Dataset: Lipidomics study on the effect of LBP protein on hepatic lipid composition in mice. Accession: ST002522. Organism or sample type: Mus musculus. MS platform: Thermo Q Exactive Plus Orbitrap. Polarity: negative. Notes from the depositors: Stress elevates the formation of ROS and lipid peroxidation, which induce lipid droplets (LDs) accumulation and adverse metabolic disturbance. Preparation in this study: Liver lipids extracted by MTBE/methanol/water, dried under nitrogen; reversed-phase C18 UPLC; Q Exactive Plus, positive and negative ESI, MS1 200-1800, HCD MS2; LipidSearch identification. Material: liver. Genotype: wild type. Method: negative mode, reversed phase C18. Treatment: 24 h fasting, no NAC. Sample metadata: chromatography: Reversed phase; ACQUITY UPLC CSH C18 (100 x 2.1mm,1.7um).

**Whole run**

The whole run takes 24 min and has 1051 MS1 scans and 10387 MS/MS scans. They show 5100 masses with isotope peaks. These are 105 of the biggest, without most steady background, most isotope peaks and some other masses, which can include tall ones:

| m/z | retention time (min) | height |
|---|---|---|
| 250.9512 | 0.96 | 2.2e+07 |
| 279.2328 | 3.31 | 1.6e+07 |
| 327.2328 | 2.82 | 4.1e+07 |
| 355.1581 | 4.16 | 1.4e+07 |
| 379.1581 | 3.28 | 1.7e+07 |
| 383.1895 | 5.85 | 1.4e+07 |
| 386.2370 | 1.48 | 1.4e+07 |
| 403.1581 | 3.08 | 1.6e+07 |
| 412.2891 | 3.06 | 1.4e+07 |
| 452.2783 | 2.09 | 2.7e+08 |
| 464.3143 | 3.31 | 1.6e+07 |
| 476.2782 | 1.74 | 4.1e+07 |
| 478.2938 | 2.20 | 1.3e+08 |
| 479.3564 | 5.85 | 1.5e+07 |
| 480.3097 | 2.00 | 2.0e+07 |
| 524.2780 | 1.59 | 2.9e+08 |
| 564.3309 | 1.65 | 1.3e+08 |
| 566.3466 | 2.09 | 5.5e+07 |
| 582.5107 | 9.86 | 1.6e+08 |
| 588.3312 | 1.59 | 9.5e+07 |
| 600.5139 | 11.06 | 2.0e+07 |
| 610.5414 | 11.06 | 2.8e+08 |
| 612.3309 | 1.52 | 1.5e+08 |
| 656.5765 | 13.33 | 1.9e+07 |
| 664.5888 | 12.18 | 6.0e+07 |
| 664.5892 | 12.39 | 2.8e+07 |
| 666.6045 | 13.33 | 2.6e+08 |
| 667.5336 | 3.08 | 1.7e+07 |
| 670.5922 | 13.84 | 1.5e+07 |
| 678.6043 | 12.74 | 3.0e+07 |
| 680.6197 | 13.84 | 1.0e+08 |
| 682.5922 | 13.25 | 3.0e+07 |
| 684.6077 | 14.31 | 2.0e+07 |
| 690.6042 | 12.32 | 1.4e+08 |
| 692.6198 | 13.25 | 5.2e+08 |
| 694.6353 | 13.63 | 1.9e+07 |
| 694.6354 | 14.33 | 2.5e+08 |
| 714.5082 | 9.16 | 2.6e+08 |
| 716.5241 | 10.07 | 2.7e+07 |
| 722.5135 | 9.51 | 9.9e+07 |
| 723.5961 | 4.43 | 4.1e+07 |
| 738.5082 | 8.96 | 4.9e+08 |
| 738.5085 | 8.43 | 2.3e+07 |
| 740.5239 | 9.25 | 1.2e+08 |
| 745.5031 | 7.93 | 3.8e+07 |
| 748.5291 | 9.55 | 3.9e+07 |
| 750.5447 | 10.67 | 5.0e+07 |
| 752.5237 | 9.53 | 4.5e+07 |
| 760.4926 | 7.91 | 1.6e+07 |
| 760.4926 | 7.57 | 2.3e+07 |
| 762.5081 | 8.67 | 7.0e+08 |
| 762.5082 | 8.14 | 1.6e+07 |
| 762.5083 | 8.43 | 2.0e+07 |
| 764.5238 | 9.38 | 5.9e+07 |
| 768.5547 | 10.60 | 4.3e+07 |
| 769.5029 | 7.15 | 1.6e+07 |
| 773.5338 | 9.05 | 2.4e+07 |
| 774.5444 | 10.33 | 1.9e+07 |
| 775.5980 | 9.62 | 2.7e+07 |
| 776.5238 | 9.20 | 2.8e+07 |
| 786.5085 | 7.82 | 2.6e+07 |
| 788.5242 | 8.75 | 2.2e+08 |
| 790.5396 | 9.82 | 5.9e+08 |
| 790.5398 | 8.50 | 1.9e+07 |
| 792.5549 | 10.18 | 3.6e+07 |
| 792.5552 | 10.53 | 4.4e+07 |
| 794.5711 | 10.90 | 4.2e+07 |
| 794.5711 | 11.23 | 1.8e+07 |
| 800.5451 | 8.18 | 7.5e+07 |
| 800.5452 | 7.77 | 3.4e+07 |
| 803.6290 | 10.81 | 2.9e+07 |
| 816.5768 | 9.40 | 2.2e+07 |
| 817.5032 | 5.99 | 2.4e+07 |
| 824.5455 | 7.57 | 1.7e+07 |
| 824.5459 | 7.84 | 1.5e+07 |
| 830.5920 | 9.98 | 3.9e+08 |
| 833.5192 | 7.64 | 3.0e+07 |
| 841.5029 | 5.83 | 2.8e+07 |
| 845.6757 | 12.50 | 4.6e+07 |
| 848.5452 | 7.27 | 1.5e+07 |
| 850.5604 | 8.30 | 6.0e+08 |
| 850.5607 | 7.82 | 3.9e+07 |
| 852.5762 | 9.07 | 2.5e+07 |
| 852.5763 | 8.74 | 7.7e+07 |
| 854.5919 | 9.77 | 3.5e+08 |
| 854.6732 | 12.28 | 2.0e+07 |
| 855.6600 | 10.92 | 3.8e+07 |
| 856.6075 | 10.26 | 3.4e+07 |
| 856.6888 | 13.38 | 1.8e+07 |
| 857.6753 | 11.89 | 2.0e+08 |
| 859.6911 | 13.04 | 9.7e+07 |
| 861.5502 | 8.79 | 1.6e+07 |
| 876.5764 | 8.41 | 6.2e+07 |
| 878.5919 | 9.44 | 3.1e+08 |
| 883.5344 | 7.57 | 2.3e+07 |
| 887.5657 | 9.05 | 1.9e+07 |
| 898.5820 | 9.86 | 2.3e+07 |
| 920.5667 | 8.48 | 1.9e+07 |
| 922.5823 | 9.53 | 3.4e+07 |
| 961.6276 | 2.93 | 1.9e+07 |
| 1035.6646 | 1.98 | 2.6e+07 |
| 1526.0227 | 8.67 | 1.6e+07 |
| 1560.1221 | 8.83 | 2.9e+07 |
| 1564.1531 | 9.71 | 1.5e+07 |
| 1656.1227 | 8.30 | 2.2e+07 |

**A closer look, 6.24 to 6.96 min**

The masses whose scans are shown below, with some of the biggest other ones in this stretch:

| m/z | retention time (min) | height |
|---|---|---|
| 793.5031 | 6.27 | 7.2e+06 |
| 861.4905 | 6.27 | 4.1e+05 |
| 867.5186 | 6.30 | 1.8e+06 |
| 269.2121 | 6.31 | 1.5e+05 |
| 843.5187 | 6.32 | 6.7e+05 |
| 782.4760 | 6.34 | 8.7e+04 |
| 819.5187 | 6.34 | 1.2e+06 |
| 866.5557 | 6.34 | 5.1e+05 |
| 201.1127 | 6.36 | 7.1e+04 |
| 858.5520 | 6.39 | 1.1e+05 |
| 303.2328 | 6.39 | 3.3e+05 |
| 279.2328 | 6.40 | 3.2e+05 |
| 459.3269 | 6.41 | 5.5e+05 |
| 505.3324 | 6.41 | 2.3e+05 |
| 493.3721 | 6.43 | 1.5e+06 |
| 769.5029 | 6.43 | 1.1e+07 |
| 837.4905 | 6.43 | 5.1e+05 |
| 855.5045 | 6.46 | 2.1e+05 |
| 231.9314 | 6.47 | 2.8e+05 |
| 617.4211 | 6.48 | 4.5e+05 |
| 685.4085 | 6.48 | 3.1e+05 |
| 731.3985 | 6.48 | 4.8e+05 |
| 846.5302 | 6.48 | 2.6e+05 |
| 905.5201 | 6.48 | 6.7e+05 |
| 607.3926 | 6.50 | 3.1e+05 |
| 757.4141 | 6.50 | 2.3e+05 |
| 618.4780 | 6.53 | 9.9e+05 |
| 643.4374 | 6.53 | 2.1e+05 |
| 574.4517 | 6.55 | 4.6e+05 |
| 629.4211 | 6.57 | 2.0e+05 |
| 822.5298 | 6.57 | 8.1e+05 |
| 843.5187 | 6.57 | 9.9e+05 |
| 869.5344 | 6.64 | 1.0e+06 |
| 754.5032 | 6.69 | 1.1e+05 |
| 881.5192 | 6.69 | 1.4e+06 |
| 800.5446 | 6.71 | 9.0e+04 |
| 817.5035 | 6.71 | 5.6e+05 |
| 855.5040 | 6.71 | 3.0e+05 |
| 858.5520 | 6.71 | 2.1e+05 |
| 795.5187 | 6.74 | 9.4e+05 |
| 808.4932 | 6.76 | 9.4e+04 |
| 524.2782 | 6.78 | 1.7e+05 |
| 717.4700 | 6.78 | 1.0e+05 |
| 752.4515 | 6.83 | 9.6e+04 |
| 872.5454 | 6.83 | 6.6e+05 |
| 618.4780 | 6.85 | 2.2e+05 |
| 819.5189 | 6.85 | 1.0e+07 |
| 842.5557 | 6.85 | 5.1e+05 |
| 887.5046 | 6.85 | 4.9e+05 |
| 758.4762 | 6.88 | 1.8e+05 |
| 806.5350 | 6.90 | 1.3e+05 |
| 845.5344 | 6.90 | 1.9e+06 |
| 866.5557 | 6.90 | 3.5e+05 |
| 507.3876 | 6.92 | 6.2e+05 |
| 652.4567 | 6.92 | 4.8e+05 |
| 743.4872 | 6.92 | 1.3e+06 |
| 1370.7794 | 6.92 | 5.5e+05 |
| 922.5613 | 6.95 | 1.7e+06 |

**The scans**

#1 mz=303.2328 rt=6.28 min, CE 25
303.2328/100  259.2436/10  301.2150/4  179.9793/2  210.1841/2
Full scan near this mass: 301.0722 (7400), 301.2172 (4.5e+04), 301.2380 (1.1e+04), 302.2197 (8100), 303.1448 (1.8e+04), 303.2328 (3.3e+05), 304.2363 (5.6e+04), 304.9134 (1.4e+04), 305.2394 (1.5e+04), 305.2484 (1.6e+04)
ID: Likely formula C20H32O2 ([M-H]-, ion C20H31O2-). (p = 0.89).
Peaks: 303.2328 precursor; 259.2436 C19H31- (loss of CO2)

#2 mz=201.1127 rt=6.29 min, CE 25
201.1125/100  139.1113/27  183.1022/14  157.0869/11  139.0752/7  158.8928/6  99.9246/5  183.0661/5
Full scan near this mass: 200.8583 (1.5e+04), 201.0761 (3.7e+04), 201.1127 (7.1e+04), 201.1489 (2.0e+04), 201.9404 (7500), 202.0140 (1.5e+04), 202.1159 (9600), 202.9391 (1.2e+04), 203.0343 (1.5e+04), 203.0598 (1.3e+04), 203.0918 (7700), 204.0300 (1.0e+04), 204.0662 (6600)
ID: Ion formula probably C10H17O4-. The spectrum may be mixed.

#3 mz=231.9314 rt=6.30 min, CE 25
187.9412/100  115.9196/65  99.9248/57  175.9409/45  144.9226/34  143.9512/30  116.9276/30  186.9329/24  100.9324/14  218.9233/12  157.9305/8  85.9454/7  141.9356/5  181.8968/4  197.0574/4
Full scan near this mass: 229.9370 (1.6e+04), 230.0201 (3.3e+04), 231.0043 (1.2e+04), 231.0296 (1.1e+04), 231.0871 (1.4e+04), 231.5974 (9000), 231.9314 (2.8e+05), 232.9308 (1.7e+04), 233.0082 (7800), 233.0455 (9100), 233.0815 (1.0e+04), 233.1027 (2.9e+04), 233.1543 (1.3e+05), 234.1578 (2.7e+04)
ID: Likely inorganic or metal-containing ion. (p = 0.80)

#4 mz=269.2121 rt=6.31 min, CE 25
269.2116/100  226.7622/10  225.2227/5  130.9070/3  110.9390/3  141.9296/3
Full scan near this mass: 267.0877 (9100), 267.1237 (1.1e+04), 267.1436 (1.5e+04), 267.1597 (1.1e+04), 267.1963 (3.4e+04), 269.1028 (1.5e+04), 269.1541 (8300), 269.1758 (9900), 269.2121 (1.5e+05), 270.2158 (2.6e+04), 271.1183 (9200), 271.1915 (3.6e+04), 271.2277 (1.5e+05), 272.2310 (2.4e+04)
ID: Ion formula C16H29O3-; adduct and structure open. This scan alone may not settle the call.

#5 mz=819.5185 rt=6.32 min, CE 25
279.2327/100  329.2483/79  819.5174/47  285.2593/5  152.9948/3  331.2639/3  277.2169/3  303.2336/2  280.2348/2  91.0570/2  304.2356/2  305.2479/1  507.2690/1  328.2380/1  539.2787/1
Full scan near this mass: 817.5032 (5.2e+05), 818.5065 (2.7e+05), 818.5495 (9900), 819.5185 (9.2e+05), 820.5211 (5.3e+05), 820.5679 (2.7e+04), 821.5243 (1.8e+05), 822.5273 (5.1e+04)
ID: [M-H]- of PG 18:2_22:5, C46H77O10P (rule-based lipid annotation).
Peaks: 819.5174 precursor; 329.2483 C22H33O2-; 285.2593 C21H33-; 279.2327 C18H31O2-

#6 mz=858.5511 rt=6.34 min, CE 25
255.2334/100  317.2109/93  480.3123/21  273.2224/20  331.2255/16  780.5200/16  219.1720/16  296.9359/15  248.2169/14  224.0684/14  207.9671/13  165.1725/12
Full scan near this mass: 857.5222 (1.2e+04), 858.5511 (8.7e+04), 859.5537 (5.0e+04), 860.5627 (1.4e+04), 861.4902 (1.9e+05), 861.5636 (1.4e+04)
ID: Likely the lipid PC 36:4;O2 (C44H80NO10P, [M+HCOO]-).

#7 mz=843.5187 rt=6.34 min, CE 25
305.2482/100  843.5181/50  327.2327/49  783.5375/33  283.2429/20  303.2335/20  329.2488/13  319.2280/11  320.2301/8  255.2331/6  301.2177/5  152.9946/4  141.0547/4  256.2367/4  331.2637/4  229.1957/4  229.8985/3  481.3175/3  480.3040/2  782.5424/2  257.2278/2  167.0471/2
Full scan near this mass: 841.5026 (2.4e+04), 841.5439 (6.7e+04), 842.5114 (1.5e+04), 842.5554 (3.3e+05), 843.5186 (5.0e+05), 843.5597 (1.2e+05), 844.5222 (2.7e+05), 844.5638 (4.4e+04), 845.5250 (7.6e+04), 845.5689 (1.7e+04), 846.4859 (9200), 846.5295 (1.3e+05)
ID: PG 20:3_22:6, C48H77O10P, [M-H]-; phosphatidylglycerol (or its isomer BMP) by its class-specific fragments.
Peaks: 843.5181 precursor; 329.2488 C22H33O2-; 327.2327 C22H31O2-; 319.2280 C20H31O3-; 305.2482 C20H33O2-; 303.2335 C20H31O2-; 301.2177 C20H29O2-; 283.2429 C21H31-; 255.2331 C16H31O2-

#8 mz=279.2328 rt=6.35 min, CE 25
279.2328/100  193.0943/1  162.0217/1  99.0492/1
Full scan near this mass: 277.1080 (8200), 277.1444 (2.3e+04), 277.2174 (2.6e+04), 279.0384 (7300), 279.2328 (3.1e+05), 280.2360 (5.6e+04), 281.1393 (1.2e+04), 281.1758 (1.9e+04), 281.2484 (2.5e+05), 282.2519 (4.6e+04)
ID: Ion formula probably C18H31O2-. May be an in-source fragment.

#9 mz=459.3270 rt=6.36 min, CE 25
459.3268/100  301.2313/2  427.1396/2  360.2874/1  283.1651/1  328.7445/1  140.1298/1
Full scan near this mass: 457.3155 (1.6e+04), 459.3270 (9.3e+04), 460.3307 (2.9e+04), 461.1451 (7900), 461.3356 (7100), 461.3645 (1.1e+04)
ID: Ion formula probably C32H43O2-. Another ion of the same compound would help confirm this.

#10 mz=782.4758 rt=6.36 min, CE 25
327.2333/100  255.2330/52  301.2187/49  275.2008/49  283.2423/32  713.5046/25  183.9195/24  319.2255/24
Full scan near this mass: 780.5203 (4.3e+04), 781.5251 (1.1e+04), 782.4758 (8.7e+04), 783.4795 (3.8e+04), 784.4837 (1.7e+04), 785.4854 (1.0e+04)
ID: Likely formula C45H70NO8P ([M-H]-, ion C45H69NO8P-). (p = 0.80). Likely class: Glycerophospholipids.
Peaks: 327.2333 C22H31O2-; 283.2423 C21H31-; 275.2008 C18H27O2-; 255.2330 C16H31O2-

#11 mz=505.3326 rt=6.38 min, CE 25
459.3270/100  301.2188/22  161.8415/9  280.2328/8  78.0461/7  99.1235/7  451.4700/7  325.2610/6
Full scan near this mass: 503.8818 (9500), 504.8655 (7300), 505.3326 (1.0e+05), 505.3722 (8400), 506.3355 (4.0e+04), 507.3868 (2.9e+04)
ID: Ion formula probably C33H45O4-. This scan alone may not settle the call. (p = 0.86).
Peaks: 459.3270 C32H43O2- (loss of CH2O2)

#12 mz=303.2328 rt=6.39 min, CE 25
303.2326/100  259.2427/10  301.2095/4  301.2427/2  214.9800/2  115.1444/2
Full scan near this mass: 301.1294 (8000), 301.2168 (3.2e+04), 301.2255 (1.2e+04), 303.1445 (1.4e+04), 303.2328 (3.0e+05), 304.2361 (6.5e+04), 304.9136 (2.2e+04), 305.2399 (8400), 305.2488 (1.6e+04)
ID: Ion formula C20H31O2-; adduct and structure open. May be an in-source fragment. (p = 0.94).
Peaks: 303.2326 precursor; 259.2427 C19H31- (loss of CO2)

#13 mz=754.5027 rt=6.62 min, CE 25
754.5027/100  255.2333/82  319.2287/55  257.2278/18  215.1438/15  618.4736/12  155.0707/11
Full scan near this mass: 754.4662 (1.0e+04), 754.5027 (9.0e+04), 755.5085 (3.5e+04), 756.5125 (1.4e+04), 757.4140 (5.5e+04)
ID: Likely formula C41H74NO9P ([M-H]-, ion C41H73NO9P-). (p = 0.98).
Peaks: 754.5027 precursor; 618.4736 C37H64NO6-; 257.2278 C19H29-; 255.2333 C16H31O2-; 215.1438 C15H19O-; 155.0707 C8H11O3-

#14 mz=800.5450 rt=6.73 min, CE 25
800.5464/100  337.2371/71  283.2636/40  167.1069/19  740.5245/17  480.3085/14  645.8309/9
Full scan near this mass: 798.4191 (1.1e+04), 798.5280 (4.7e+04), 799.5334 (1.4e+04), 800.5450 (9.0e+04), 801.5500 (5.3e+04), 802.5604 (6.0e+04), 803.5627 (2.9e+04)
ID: Ion formula C43H79NO10P-; adduct and structure open. (p = 0.94). Likely class: Glycerophospholipids.
Peaks: 800.5464 precursor; 740.5245 C41H75NO8P- (loss of C2H4O2); 480.3085 C23H47NO7P-; 337.2371 C20H33O4-; 283.2636 C18H35O2-; 167.1069 C10H15O2-

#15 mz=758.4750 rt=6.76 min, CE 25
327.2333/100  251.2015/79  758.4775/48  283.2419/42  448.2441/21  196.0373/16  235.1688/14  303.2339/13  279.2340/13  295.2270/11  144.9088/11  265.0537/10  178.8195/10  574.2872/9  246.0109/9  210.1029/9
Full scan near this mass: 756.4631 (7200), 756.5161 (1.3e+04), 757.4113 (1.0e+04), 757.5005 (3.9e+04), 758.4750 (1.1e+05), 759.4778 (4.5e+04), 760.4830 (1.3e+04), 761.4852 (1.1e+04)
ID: [M-H]- of PE 16:2_22:6, C43H70NO8P (rule-based lipid annotation).
Peaks: 758.4775 precursor; 327.2333 C22H31O2-; 295.2270 C18H31O3-; 251.2015 C16H27O2-; 196.0373 C5H11NO5P-

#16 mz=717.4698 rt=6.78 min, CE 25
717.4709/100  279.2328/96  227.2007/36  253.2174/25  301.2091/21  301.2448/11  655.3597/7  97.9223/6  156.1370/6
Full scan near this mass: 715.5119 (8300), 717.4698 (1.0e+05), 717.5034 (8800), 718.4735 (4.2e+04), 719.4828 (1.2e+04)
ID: Likely formula C38H71O10P ([M-H]-, ion C38H70O10P-). (p = 0.96).
Peaks: 717.4709 precursor; 279.2328 C18H31O2-; 253.2174 C16H29O2-; 227.2007 C14H27O2-

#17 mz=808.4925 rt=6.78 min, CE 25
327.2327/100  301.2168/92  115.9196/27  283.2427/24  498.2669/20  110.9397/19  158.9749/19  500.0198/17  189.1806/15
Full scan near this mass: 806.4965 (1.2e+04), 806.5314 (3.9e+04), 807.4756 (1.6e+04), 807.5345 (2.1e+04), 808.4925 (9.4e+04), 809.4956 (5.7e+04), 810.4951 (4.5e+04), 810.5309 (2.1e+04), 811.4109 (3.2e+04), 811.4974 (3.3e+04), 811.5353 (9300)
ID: Likely formula C47H72NO8P ([M-H]-, ion C47H71NO8P-). (p = 0.94). Likely class: Glycerophospholipids.
Peaks: 327.2327 C22H31O2-; 301.2168 C20H29O2-; 283.2427 C21H31-

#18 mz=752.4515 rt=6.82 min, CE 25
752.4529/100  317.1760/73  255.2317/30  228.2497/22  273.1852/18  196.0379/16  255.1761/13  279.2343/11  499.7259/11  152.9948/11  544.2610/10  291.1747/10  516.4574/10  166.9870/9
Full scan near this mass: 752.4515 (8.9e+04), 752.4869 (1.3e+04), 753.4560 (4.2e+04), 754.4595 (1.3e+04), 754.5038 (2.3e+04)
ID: [M-H]- of PS 34:5, C40H68NO10P. (p = 0.96).
Peaks: 752.4529 precursor; 516.4574 C37H58N-; 317.1760 C19H25O4-; 291.1747 C21H23O-; 273.1852 C18H25O2-; 255.1761 C18H23O-; 196.0379 C5H11NO5P-; 152.9948 C3H6O5P-

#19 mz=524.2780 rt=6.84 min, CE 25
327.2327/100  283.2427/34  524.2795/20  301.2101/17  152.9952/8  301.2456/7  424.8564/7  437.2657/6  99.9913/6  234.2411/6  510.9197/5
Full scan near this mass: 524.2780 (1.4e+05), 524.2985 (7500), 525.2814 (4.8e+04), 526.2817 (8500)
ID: Likely formula C27H44NO7P ([M-H]-, ion C27H43NO7P-). (p = 0.94). Likely class: Glycerophospholipids.
Peaks: 524.2795 precursor; 327.2327 C22H31O2-; 283.2427 C21H31-; 152.9952 C3H6O5P-

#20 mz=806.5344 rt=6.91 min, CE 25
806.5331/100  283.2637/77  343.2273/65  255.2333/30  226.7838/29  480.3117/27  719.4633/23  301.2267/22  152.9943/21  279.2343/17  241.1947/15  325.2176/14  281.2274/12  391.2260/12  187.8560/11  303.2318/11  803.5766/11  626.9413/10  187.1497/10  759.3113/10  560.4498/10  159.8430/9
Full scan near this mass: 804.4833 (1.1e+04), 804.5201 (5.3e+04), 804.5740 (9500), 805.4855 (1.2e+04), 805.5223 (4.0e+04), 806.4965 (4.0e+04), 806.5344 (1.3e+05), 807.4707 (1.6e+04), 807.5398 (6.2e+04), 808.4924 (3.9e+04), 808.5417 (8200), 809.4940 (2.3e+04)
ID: Likely formula C45H78NO9P ([M-H]-, ion C45H77NO9P-). (p = 0.96). Likely class: Glycerophospholipids.
Peaks: 806.5331 precursor; 719.4633 C41H68O8P- (loss of C4H9NO); 480.3117 C30H42NO4-; 391.2260 C19H36O6P-; 343.2273 C22H31O3-; 325.2176 C22H29O2-; 303.2318 C20H31O2-; 283.2637 C18H35O2-; 281.2274 C21H29-; 255.2333 C16H31O2-; 187.1497 C14H19-

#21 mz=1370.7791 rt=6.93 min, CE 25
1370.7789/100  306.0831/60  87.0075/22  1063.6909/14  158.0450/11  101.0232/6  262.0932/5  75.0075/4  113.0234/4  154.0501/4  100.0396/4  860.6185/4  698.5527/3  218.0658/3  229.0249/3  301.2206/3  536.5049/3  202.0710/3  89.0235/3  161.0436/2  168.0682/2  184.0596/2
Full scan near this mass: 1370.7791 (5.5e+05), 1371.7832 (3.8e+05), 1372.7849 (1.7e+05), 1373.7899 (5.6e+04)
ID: Ion formula C65H116N3O27-; adduct and structure open. (p = 0.92).
Peaks: 1370.7789 precursor; 306.0831 C11H16NO9-; 262.0932 C10H16NO7-; 202.0710 C8H12NO5-; 158.0450 C6H8NO4-; 154.0501 C7H8NO3-; 100.0396 C4H6NO2-; 89.0235 C3H5O3-

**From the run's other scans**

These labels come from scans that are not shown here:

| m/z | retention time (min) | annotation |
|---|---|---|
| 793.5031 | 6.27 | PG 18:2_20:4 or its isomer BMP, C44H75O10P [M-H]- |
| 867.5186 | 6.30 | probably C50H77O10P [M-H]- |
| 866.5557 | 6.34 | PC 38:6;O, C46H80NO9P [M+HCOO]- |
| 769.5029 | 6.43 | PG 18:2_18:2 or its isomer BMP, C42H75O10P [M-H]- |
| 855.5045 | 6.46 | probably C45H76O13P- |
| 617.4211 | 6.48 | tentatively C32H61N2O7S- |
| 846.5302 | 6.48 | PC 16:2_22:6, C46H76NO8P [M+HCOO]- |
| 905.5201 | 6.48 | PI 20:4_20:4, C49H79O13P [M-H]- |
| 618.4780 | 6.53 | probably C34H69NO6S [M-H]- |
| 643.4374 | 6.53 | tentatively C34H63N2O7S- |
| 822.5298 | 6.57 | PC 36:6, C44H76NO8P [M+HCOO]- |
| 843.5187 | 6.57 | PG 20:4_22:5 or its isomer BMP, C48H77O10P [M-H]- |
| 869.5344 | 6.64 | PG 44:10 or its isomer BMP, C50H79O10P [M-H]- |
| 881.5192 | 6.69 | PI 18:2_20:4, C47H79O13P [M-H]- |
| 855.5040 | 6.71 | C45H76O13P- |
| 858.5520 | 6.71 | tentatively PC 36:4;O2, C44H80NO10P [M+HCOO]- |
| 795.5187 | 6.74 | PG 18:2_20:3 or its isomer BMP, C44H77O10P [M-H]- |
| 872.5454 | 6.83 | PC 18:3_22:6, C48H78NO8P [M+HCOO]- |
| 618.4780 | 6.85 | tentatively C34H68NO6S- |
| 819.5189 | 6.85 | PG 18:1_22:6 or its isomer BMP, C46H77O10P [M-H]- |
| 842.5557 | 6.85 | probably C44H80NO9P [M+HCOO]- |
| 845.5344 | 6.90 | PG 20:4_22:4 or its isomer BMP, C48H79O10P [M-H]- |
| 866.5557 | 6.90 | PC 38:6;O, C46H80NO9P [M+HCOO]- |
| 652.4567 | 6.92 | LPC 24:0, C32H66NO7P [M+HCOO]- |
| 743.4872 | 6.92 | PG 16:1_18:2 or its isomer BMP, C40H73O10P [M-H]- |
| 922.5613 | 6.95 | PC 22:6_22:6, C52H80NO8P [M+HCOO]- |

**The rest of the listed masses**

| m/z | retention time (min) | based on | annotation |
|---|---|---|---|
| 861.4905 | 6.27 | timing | probably [M-H+HCOONa]- of the molecule that gives 793.5031 (PG 18:2_20:4 or its isomer BMP) |
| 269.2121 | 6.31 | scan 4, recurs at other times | probably C16H29O3- (perhaps background, or a peak's tail) |
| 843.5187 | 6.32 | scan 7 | PG 20:3_22:6 or its isomer BMP, C48H77O10P [M-H]- |
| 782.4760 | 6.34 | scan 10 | probably C45H70NO8P [M-H]- |
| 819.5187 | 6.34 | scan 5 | PG 18:2_22:5 or its isomer BMP, C46H77O10P [M-H]- |
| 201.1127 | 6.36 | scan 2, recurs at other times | tentatively C10H17O4- (the spectrum may be mixed) (perhaps background, or a peak's tail) |
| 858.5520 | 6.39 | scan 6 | likely PC 36:4;O2, C44H80NO10P [M+HCOO]- |
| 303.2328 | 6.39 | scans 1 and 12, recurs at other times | probably C20H32O2 [M-H]- (perhaps background, or a peak's tail) |
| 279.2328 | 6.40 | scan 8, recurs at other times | tentatively C18H31O2- (perhaps background, or a peak's tail) |
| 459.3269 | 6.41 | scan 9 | tentatively C32H43O2- |
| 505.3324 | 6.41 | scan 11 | tentatively C33H45O4- |
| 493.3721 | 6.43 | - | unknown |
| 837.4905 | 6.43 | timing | probably [M-H+HCOONa]- of the molecule that gives 769.5029 (PG 18:2_18:2 or its isomer BMP) |
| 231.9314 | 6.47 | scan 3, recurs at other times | probably an inorganic or metal-containing ion (perhaps background, or a peak's tail) |
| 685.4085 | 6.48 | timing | probably [M+HCOO+HCOONa]- of the molecule that gives 617.4211 (tentatively C31H60N2O5S) |
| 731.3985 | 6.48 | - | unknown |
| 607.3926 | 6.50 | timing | probably [M+Cl]- of the molecule that gives 617.4211 (tentatively C31H60N2O5S) |
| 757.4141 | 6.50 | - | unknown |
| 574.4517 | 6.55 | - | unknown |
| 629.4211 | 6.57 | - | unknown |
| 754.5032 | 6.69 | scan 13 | probably C41H74NO9P [M-H]- |
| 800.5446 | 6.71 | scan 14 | C43H79NO10P- |
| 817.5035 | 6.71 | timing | probably [M+Na-2H]- of the molecule that gives 795.5187 (PG 18:2_20:3 or its isomer BMP) |
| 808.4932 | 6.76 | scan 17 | probably C47H72NO8P [M-H]- |
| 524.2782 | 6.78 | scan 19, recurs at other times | probably C27H44NO7P [M-H]- (perhaps background, or a peak's tail) |
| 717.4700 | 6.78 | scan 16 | probably C38H71O10P [M-H]- |
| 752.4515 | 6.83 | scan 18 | PS 34:5, C40H68NO10P [M-H]- |
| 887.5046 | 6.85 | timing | probably [M-H+HCOONa]- of the molecule that gives 819.5189 (PG 18:1_22:6 or its isomer BMP) |
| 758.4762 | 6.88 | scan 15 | PE 16:2_22:6, C43H70NO8P [M-H]- |
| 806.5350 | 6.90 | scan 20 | probably C45H78NO9P [M-H]- |
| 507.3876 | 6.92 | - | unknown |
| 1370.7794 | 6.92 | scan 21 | C65H116N3O27- |

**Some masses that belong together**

- At 6.27 min, 2 masses probably come from one molecule, PG 18:2_20:4 or its isomer BMP (C44H75O10P): 793.5031 [M-H]- and 861.4905 [M-H+HCOONa]-.
- At 6.43 min, 2 masses probably come from one molecule, PG 18:2_18:2 or its isomer BMP (C42H75O10P): 769.5029 [M-H]- and 837.4905 [M-H+HCOONa]-.
- At 6.48 min, 3 masses probably come from one molecule, C31H60N2O5S: 617.4211 [M+HCOO]-, 607.3926 [M+Cl]- and 685.4085 [M+HCOO+HCOONa]-.
- At 6.74 min, 2 masses probably come from one molecule, PG 18:2_20:3 or its isomer BMP (C44H77O10P): 795.5187 [M-H]- and 817.5035 [M+Na-2H]-.
- At 6.85 min, 2 masses probably come from one molecule, PG 18:1_22:6 or its isomer BMP (C46H77O10P): 819.5189 [M-H]- and 887.5046 [M-H+HCOONa]-.